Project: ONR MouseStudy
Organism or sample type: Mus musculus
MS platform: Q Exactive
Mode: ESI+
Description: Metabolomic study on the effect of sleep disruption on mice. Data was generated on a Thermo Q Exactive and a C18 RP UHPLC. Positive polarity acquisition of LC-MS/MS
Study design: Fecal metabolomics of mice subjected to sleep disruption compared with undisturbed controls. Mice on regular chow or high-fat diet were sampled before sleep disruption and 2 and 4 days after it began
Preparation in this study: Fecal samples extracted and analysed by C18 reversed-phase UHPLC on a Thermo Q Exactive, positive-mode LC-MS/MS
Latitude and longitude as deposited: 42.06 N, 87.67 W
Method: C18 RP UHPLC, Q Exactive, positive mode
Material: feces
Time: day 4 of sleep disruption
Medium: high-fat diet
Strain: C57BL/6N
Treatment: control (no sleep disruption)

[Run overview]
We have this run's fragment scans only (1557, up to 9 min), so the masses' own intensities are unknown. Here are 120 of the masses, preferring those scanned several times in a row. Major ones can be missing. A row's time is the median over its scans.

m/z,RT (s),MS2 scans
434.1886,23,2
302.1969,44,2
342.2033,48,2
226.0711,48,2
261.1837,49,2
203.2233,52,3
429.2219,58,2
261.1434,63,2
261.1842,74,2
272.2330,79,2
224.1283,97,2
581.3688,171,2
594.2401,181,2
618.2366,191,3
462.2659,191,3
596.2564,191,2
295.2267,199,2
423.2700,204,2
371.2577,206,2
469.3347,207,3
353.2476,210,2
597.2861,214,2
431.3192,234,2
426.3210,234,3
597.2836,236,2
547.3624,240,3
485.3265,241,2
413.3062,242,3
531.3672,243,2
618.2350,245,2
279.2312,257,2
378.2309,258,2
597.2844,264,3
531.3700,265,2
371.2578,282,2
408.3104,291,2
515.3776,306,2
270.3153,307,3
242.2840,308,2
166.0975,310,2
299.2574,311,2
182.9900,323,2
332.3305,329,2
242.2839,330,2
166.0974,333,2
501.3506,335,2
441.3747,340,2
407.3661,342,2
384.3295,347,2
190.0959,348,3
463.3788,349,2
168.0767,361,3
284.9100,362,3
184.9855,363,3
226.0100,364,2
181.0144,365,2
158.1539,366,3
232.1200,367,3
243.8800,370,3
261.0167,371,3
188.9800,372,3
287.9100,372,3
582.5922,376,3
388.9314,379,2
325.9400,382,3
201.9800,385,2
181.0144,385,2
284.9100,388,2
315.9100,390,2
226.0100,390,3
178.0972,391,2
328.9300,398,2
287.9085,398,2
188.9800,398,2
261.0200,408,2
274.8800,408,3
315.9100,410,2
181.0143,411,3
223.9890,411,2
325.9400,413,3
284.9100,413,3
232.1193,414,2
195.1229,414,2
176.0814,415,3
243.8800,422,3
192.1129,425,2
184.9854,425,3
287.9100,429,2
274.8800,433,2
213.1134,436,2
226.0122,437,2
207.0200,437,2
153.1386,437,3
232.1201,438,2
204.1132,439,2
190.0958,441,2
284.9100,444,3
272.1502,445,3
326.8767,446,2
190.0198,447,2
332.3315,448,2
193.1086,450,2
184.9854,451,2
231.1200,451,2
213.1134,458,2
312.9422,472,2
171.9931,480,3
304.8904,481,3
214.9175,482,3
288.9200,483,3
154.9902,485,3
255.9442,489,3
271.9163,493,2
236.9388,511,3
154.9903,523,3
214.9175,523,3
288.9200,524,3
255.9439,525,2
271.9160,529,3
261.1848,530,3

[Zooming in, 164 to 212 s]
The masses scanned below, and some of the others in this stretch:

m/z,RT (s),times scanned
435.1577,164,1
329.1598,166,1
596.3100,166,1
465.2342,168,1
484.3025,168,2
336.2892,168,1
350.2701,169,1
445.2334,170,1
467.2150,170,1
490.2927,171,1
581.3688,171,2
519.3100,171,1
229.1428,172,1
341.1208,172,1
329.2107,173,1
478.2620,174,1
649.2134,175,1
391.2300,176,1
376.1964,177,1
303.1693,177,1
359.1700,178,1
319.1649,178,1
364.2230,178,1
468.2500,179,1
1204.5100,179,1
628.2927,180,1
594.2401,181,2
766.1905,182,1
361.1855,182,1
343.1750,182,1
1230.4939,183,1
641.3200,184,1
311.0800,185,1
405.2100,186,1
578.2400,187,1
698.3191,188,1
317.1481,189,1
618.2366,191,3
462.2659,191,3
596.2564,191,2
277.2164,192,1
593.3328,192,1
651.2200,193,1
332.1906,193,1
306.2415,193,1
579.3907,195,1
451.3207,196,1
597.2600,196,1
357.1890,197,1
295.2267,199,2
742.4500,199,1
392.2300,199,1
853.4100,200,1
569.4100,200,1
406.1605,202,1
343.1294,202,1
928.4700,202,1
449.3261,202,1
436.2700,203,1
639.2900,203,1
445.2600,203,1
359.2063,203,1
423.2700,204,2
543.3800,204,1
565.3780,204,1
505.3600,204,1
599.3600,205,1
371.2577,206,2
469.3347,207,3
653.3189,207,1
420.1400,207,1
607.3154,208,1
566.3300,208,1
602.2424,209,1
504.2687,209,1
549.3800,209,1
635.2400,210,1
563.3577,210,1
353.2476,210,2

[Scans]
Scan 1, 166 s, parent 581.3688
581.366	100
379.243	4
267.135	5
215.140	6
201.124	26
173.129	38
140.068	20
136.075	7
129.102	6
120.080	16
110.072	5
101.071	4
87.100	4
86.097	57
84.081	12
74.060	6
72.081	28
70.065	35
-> Low-mass fragments fit 101.071 C4H9N2O+, 86.097 C5H12N+, 84.081 C5H10N+, 74.060 C3H8NO+, 72.081 C4H10N+, 70.065 C4H8N+. Commonly read as 86.097 (leucine or isoleucine immonium), 84.081 (lysine or pipecolate immonium), 70.065 (proline immonium), though other structures fit. No formula scored well. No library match.

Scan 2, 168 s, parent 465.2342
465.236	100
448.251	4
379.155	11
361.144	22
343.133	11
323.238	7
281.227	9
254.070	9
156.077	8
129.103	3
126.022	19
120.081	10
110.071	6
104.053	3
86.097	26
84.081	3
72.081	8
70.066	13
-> Best ion formula, uncertain: C22H33N4O7+. The call may need more than this one scan. (p = 0.57).
Annotated peaks: 465.236: C22H33N4O7+ precursor; 156.077: C6H10N3O2+; 129.103: C6H13N2O+; 120.081: C8H10N+; 110.071: C5H8N3+; 86.097: C5H12N+; 84.081: C5H10N+; 72.081: C4H10N+; 70.066: C4H8N+

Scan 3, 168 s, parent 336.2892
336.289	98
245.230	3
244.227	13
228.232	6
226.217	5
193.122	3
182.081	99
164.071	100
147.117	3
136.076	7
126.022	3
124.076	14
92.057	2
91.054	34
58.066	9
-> Composition C21H38NO2+; not identified further.

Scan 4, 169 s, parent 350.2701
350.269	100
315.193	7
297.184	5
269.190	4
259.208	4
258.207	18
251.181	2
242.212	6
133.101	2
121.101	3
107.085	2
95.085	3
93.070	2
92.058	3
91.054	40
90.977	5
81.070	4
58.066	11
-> Composition C21H36NO3+; not identified further. (p = 0.92).
Annotated peaks: 350.269: C21H36NO3+ precursor; 269.190: C19H25O+; 258.207: C14H28NO3+ loss of C7H8; 242.212: C14H28NO2+ loss of C7H8O; 121.101: C9H13+; 95.085: C7H11+; 93.070: C7H9+; 91.054: C7H7+; 81.070: C6H9+; 58.066: C3H8N+

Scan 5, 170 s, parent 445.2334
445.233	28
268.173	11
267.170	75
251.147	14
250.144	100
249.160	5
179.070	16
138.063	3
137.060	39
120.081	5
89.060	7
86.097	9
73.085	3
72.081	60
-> Tentatively JBIR-94, COc1cc(CCC(=O)NCCCCNC(=O)CCc2ccc(O)c(OC)c2)ccc1O (C24H32N2O6, [M+H]+). (p = 0.70).
Possible structures for C24H32N2O6 [M+H]+ (probability): JBIR-94, COc1cc(CCC(=O)NCCCCNC(=O)CCc2ccc(O)c(OC)c2)ccc1O (0.70); something else (0.30)
Annotated peaks: 445.233: C24H33N2O6+ precursor; 267.170: C14H23N2O3+ loss of C10H10O3; 250.144: C14H20NO3+ loss of C10H13NO3; 249.160: C14H21N2O2+ loss of C10H12O4; 179.070: C10H11O3+; 137.060: C8H9O2+; 120.081: C8H10N+; 86.097: C5H12N+; 72.081: C4H10N+

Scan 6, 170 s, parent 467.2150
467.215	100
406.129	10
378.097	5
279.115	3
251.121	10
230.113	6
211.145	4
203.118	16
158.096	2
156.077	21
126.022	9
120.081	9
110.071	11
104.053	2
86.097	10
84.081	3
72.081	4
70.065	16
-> Comes out with scan 5, and the two masses fit one molecule, C24H32N2O6, as [M+H]+ there and [M+Na]+ here. So this ion is probably C24H32N2NaO6+.
Annotated peaks: 467.215: C24H32N2NaO6+ precursor; 203.118: C12H15N2O+; 158.096: C11H12N+; 120.081: C8H10N+; 86.097: C5H12N+; 84.081: C5H10N+; 72.081: C4H10N+; 70.065: C4H8N+

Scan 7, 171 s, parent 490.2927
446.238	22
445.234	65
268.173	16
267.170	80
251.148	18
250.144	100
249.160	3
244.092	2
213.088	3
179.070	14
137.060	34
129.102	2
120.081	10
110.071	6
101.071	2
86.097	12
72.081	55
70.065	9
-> Best ion formula, uncertain: C26H40N3O6+. (p = 0.55).
Annotated peaks: 445.234: C24H33N2O6+ loss of C2H7N; 267.170: C14H23N2O3+; 250.144: C14H20NO3+; 179.070: C10H11O3+; 137.060: C8H9O2+; 120.081: C8H10N+; 110.071: C5H8N3+; 86.097: C5H12N+; 72.081: C4H10N+; 70.065: C4H8N+

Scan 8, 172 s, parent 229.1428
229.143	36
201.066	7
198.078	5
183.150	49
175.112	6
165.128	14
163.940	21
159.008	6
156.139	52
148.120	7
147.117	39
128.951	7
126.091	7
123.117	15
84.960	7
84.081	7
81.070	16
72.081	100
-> Composition C12H21O4+; not identified further. A better scan would help confirm this. Some main peaks are unassigned, so the spectrum may be mixed.

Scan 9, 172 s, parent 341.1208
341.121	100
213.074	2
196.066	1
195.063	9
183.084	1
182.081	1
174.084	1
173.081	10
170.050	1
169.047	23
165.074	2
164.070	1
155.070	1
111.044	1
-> Tentatively 6-[2-(5-carboxypentanoyloxy)ethoxy]-6-oxohexanoic acid, O=C(O)CCCCC(=O)OCCOC(=O)CCCCC(=O)O (C14H22O8, [M+Na]+). (p = 0.56). Likely class: Carboxylic acids and derivatives.
Possible structures for C14H22O8 [M+Na]+ (probability): 6-[2-(5-carboxypentanoyloxy)ethoxy]-6-oxohexanoic acid, O=C(O)CCCCC(=O)OCCOC(=O)CCCCC(=O)O (0.56); something else (0.44)
Annotated peaks: 341.121: C14H22NaO8+ precursor; 213.074: C8H14NaO5+ loss of C6H8O3; 195.063: C8H12NaO4+ loss of C6H10O4; 173.081: C8H13O4+ loss of C6H9NaO4; 169.047: C6H10NaO4+ loss of C8H12O4; 155.070: C8H11O3+ loss of C6H11NaO5

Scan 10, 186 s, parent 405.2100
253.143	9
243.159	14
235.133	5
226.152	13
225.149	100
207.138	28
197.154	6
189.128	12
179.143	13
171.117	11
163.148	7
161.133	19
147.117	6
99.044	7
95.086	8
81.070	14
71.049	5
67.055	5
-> Losses from the precursor: C6H10O5 to 243.159, C6H12O6 to 225.149. Low-mass fragments fit 171.117 C13H15+, 163.148 C12H19+, 161.133 C12H17+, 147.117 C11H15+, 95.086 C7H11+, 81.070 C6H9+, 67.055 C5H7+. Tentative formulas, best first: C23H33O4S+ 0.20. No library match. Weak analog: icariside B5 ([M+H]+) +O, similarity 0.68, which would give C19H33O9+.

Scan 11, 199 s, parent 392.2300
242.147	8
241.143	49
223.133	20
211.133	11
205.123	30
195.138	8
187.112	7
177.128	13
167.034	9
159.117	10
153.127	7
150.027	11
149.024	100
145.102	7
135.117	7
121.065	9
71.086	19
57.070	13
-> Low-mass fragments fit 159.117 C12H15+, 145.102 C11H13+, 135.117 C10H15+, 71.086 C5H11+, 57.070 C4H9+. No formula scored well. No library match.

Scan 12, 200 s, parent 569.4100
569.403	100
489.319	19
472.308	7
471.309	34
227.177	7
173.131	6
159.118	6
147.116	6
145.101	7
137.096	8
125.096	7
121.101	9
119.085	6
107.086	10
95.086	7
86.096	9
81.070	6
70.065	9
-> Low-mass fragments fit 159.118 C12H15+, 145.101 C11H13+, 121.101 C9H13+, 107.086 C8H11+, 95.086 C7H11+, 86.096 C5H12N+, 81.070 C6H9+, 70.065 C4H8N+. Commonly read as 86.096 (leucine or isoleucine immonium), 70.065 (proline immonium), though other structures fit. No formula scored well. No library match.

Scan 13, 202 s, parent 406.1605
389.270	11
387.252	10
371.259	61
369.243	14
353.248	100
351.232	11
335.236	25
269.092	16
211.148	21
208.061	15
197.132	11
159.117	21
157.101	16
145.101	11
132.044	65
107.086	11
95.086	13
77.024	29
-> Low-mass fragments fit 159.117 C12H15+, 157.101 C12H13+, 145.101 C11H13+, 107.086 C8H11+, 95.086 C7H11+, 77.024 C2H5O3+. No formula scored well. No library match.

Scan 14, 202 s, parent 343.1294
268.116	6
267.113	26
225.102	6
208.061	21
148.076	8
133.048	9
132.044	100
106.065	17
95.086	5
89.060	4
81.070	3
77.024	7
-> Best ion formula, uncertain: C18H19N2O5+. (p = 0.52).
Annotated peaks: 267.113: C16H15N2O2+ loss of C2H4O3; 225.102: C14H13N2O+ loss of C4H6O4; 208.061: C10H10NO4+ loss of C8H9NO; 148.076: C9H10NO+ loss of C9H9NO4; 132.044: C8H6NO+; 106.065: C7H8N+; 95.086: C7H11+; 77.024: C2H5O3+

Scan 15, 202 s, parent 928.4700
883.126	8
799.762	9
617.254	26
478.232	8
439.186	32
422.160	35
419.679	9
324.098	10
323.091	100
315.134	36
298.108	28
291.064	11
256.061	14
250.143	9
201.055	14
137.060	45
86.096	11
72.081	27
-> Low-mass fragments fit 86.096 C5H12N+, 72.081 C4H10N+. No formula scored well. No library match.

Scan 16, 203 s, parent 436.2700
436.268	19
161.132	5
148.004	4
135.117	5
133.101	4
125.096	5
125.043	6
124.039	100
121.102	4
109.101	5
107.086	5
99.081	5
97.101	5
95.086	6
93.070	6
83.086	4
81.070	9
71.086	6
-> Low-mass fragments fit 135.117 C10H15+, 95.086 C7H11+, 93.070 C7H9+, 81.070 C6H9+, 71.086 C5H11+. Tentative formulas, best first: C24H38NO6+ 0.43; C21H42NO6S+ 0.17. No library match.

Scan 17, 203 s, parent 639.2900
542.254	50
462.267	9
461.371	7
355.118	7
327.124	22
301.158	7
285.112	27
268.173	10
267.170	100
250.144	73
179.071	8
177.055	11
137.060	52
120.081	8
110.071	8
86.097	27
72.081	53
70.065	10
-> Low-mass fragments fit 120.081 C8H10N+, 86.097 C5H12N+, 72.081 C4H10N+, 70.065 C4H8N+. Commonly read as 86.097 (leucine or isoleucine immonium), though other structures fit. No formula scored well. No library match.

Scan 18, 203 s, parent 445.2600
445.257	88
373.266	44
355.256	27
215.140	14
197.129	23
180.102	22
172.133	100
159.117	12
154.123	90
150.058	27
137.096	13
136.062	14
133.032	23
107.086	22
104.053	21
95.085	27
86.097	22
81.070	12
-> Low-mass fragments fit 159.117 C12H15+, 107.086 C8H11+, 95.085 C7H11+, 86.097 C5H12N+, 81.070 C6H9+. Commonly read as 86.097 (leucine or isoleucine immonium), though other structures fit. No formula scored well. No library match.

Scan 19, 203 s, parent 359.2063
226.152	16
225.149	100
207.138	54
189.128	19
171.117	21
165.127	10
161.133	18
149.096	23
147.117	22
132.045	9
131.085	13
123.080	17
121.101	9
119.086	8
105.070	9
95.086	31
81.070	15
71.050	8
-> Best ion formula, uncertain: C18H31O7+. (p = 0.54).
Annotated peaks: 225.149: C13H21O3+ loss of C5H10O4; 207.138: C13H19O2+ loss of C5H12O5; 189.128: C13H17O+; 171.117: C13H15+; 165.127: C11H17O+ loss of C7H14O6; 161.133: C12H17+ loss of C6H14O7; 149.096: C10H13O+; 147.117: C11H15+; 131.085: C10H11+; 123.080: C8H11O+; 121.101: C9H13+; 119.086: C9H11+; 105.070: C8H9+; 95.086: C7H11+; 81.070: C6H9+; 71.050: C4H7O+

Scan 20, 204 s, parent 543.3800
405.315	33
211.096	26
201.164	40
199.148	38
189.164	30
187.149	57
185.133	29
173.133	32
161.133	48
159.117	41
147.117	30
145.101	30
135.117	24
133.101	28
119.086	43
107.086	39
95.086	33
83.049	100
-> Low-mass fragments fit 173.133 C13H17+, 161.133 C12H17+, 159.117 C12H15+, 147.117 C11H15+, 145.101 C11H13+, 135.117 C10H15+, 133.101 C10H13+, 119.086 C9H11+, 107.086 C8H11+, 95.086 C7H11+. Tentative formulas, best first: C30H56O6P+ 0.41; C32H51N2O5+ 0.16; C37H51O3+ 0.11. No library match.

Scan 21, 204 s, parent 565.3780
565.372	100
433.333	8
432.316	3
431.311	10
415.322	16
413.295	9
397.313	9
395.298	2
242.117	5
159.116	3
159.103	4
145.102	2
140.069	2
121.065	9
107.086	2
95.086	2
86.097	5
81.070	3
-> Losses from the precursor: C5H8O4 to 433.333. Low-mass fragments fit 145.102 C11H13+, 107.086 C8H11+, 95.086 C7H11+, 86.097 C5H12N+, 81.070 C6H9+. Commonly read as 86.097 (leucine or isoleucine immonium), though other structures fit. No formula scored well. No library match.

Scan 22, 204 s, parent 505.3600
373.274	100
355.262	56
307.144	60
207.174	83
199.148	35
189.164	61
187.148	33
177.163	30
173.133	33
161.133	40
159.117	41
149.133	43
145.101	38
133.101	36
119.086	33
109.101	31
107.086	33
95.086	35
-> Low-mass fragments fit 173.133 C13H17+, 161.133 C12H17+, 149.133 C11H17+, 145.101 C11H13+, 133.101 C10H13+, 119.086 C9H11+, 109.101 C8H13+, 107.086 C8H11+, 95.086 C7H11+. No formula scored well. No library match.

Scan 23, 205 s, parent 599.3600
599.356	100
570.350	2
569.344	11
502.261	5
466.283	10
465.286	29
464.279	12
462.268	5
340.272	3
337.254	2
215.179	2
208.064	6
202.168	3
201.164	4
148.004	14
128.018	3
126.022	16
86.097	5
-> Low-mass fragments fit 86.097 C5H12N+. Commonly read as 86.097 (leucine or isoleucine immonium), though other structures fit. No formula scored well. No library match.

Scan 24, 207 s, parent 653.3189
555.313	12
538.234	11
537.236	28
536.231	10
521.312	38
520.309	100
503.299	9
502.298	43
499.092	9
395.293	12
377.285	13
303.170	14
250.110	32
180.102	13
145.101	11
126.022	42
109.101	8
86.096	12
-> Low-mass fragments fit 145.101 C11H13+, 109.101 C8H13+, 86.096 C5H12N+. No formula scored well. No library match.

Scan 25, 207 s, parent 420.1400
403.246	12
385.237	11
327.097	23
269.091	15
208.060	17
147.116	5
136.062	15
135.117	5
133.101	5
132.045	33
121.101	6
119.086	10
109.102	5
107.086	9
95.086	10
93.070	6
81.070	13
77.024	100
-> Low-mass fragments fit 135.117 C10H15+, 121.101 C9H13+, 119.086 C9H11+, 109.102 C8H13+, 107.086 C8H11+, 95.086 C7H11+, 93.070 C7H9+, 81.070 C6H9+, 77.024 C2H5O3+. Tentative formulas, best first: C19H22N3O8+ 0.13. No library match.

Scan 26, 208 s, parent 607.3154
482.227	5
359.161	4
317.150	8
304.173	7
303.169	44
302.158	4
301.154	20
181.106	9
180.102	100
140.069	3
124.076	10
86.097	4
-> C33H43N4O7+; most likely C33H42N4O7 as [M+H]+. No structure assigned. (p = 0.89).
Annotated peaks: 482.227: C26H32N3O6+ loss of C7H11NO; 317.150: C17H21N2O4+; 303.169: C17H23N2O3+; 301.154: C17H21N2O3+; 180.102: C10H14NO2+; 124.076: C7H10NO+

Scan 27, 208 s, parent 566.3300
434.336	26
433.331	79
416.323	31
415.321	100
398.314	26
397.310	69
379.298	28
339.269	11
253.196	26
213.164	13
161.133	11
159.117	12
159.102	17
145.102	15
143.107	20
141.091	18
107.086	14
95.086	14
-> Best ion formula, uncertain: C27H52NO9S+. A better scan would help confirm this. (p = 0.68).
Possible structures for C27H48O9S [M+NH4]+ (probability): 5beta-scymnol sulfate, CC(CCC(O)C(CO)COS(=O)(=O)O)C1CCC2C3C(O)CC4CC(O)CCC4(C)C3CC(O)C12C (0.19); something else (0.81)
Annotated peaks: 433.331: C24H49O4S+ loss of C3H3NO5; 415.321: C24H47O3S+ loss of C3H5NO6; 253.196: C19H25+; 213.164: C16H21+; 161.133: C12H17+; 159.117: C12H15+; 159.102: C8H15O3+; 145.102: C11H13+; 143.107: C8H15O2+; 141.091: C8H13O2+; 107.086: C8H11+; 95.086: C7H11+

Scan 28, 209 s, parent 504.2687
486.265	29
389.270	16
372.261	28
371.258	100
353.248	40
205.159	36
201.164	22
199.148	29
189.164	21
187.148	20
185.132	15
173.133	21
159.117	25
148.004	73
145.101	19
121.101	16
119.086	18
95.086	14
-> Best ion formula, uncertain: C21H38N5O9+. The call may need more than this one scan. (p = 0.64).
Possible structures for C21H37N5O9 [M+H]+ (probability): CC(C)CC(NC(=O)C(CCC(=O)O)NC(=O)C(CC(=O)O)NC(=O)C(N)CCCCN)C(=O)O (0.22); CCC(C)C(NC(=O)C(CCC(=O)O)NC(=O)C(CC(=O)O)NC(=O)C(N)CCCCN)C(=O)O (in silico) (0.03); something else (0.75)
Annotated peaks: 205.159: C14H21O+; 201.164: C15H21+; 199.148: C15H19+; 189.164: C14H21+; 187.148: C14H19+; 185.132: C14H17+; 173.133: C13H17+; 159.117: C12H15+; 145.101: C11H13+; 121.101: C9H13+; 119.086: C9H11+; 95.086: C7H11+

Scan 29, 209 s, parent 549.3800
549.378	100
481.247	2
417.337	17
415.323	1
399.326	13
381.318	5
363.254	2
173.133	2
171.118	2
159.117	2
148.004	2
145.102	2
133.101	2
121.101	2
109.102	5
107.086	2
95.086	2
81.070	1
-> Best ion formula, uncertain: C32H53O7+. (p = 0.88).
Annotated peaks: 549.378: C32H53O7+ precursor; 417.337: C27H45O3+ loss of C5H8O4; 415.323: C27H43O3+ loss of C5H10O4; 399.326: C27H43O2+ loss of C5H10O5; 381.318: C27H41O+ loss of C5H12O6; 363.254: C22H35O4+ loss of C10H18O3; 173.133: C13H17+; 171.118: C13H15+; 159.117: C12H15+; 145.102: C11H13+; 133.101: C10H13+; 121.101: C9H13+; 109.102: C8H13+; 107.086: C8H11+; 95.086: C7H11+; 81.070: C6H9+

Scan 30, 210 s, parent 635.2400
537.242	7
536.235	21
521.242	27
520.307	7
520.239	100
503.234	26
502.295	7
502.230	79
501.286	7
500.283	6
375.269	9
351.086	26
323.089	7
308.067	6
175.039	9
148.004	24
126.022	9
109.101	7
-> Low-mass fragments fit 109.101 C8H13+. No formula scored well. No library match.

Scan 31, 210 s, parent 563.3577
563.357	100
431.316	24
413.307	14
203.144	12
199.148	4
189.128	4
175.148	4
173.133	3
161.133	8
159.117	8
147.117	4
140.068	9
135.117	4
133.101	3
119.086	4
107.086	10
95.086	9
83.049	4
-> Best ion formula, uncertain: C32H51O8+. A better scan would help confirm this. (p = 0.80).
Annotated peaks: 563.357: C32H51O8+ precursor; 431.316: C27H43O4+ loss of C5H8O4; 413.307: C27H41O3+ loss of C5H10O5; 203.144: C14H19O+; 199.148: C15H19+; 189.128: C13H17O+; 175.148: C13H19+; 173.133: C13H17+; 161.133: C12H17+; 159.117: C12H15+; 147.117: C11H15+; 135.117: C10H15+; 133.101: C10H13+; 119.086: C9H11+; 107.086: C8H11+; 95.086: C7H11+; 83.049: C5H7O+

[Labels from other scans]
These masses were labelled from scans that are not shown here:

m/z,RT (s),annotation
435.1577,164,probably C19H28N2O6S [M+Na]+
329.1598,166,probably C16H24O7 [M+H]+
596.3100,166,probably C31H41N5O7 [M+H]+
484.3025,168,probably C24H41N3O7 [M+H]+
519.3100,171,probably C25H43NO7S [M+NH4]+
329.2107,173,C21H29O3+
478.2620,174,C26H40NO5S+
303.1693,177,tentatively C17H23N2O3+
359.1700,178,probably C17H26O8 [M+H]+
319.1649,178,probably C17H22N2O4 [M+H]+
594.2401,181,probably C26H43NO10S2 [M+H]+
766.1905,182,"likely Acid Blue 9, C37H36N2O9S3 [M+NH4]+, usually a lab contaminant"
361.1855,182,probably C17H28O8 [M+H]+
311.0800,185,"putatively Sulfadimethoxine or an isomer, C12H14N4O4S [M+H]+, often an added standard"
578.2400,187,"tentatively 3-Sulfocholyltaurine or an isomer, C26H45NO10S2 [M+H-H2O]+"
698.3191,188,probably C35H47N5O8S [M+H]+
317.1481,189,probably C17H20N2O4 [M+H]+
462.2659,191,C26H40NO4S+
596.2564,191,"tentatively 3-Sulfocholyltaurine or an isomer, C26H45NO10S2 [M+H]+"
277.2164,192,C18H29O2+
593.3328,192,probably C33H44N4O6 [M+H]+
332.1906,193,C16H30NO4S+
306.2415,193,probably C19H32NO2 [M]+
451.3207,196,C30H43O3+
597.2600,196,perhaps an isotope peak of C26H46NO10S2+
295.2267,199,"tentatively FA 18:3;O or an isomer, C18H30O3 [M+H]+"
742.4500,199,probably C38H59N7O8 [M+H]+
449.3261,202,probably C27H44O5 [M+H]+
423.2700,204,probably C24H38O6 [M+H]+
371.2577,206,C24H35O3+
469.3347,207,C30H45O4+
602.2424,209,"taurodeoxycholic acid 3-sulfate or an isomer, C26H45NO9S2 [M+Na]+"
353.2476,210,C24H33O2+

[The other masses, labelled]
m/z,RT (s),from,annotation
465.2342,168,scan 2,tentatively C22H33N4O7+
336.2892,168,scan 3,probably C21H38NO2+
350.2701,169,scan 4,C21H36NO3+
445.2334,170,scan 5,"tentatively JBIR-94, C24H32N2O6 [M+H]+"
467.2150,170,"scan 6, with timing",probably [M+Na]+ of the molecule that gives 445.2334 (tentatively JBIR-94)
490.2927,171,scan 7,tentatively C26H40N3O6+
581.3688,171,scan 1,unknown
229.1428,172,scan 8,probably C12H21O4+ (the spectrum may be mixed)
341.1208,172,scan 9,"tentatively 6-[2-(5-carboxypentanoyloxy)ethoxy]-6-oxohexanoic acid, C14H22O8 [M+Na]+, usually a lab contaminant"
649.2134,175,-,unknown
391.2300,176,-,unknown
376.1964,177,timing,probably [M+NH4]+ of the molecule that gives 359.1700 (C17H26O8)
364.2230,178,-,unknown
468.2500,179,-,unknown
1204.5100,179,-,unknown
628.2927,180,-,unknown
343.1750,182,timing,probably [M+H-H2O]+ of the molecule that gives 361.1855 (C17H28O8)
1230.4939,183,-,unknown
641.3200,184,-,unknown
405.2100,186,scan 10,unknown
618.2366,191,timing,probably [M+Na]+ of the molecule that gives 596.2564 (tentatively 3-Sulfocholyltaurine or an isomer)
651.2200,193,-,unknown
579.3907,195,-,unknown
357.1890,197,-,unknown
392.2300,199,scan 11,unknown
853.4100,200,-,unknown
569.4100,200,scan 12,unknown
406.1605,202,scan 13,unknown
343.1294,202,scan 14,tentatively C18H19N2O5+
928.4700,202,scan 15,unknown
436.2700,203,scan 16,unknown
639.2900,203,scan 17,unknown
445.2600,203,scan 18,unknown
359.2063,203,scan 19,tentatively C18H31O7+
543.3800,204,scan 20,unknown
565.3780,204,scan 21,unknown
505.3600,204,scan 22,unknown
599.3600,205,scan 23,unknown
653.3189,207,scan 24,unknown
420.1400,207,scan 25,unknown
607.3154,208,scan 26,probably C33H42N4O7 [M+H]+
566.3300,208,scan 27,tentatively C27H52NO9S+
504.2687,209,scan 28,tentatively C21H38N5O9+
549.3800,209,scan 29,tentatively C32H53O7+
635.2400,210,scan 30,unknown
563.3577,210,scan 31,tentatively C32H51O8+

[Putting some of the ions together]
- At 170 s, 2 masses probably come from one molecule, tentatively JBIR-94 (C24H32N2O6): 445.2334 [M+H]+ and 467.2150 [M+Na]+.
- At 178 s, 2 masses probably come from one molecule, C17H26O8: 359.1700 [M+H]+ and 376.1964 [M+NH4]+.
- At 182 s, 2 masses probably come from one molecule, C17H28O8: 361.1855 [M+H]+ and 343.1750 [M+H-H2O]+.
- At 191 s, 2 masses probably come from one molecule, tentatively 3-Sulfocholyltaurine or an isomer (C26H45NO10S2): 596.2564 [M+H]+ and 618.2366 [M+Na]+.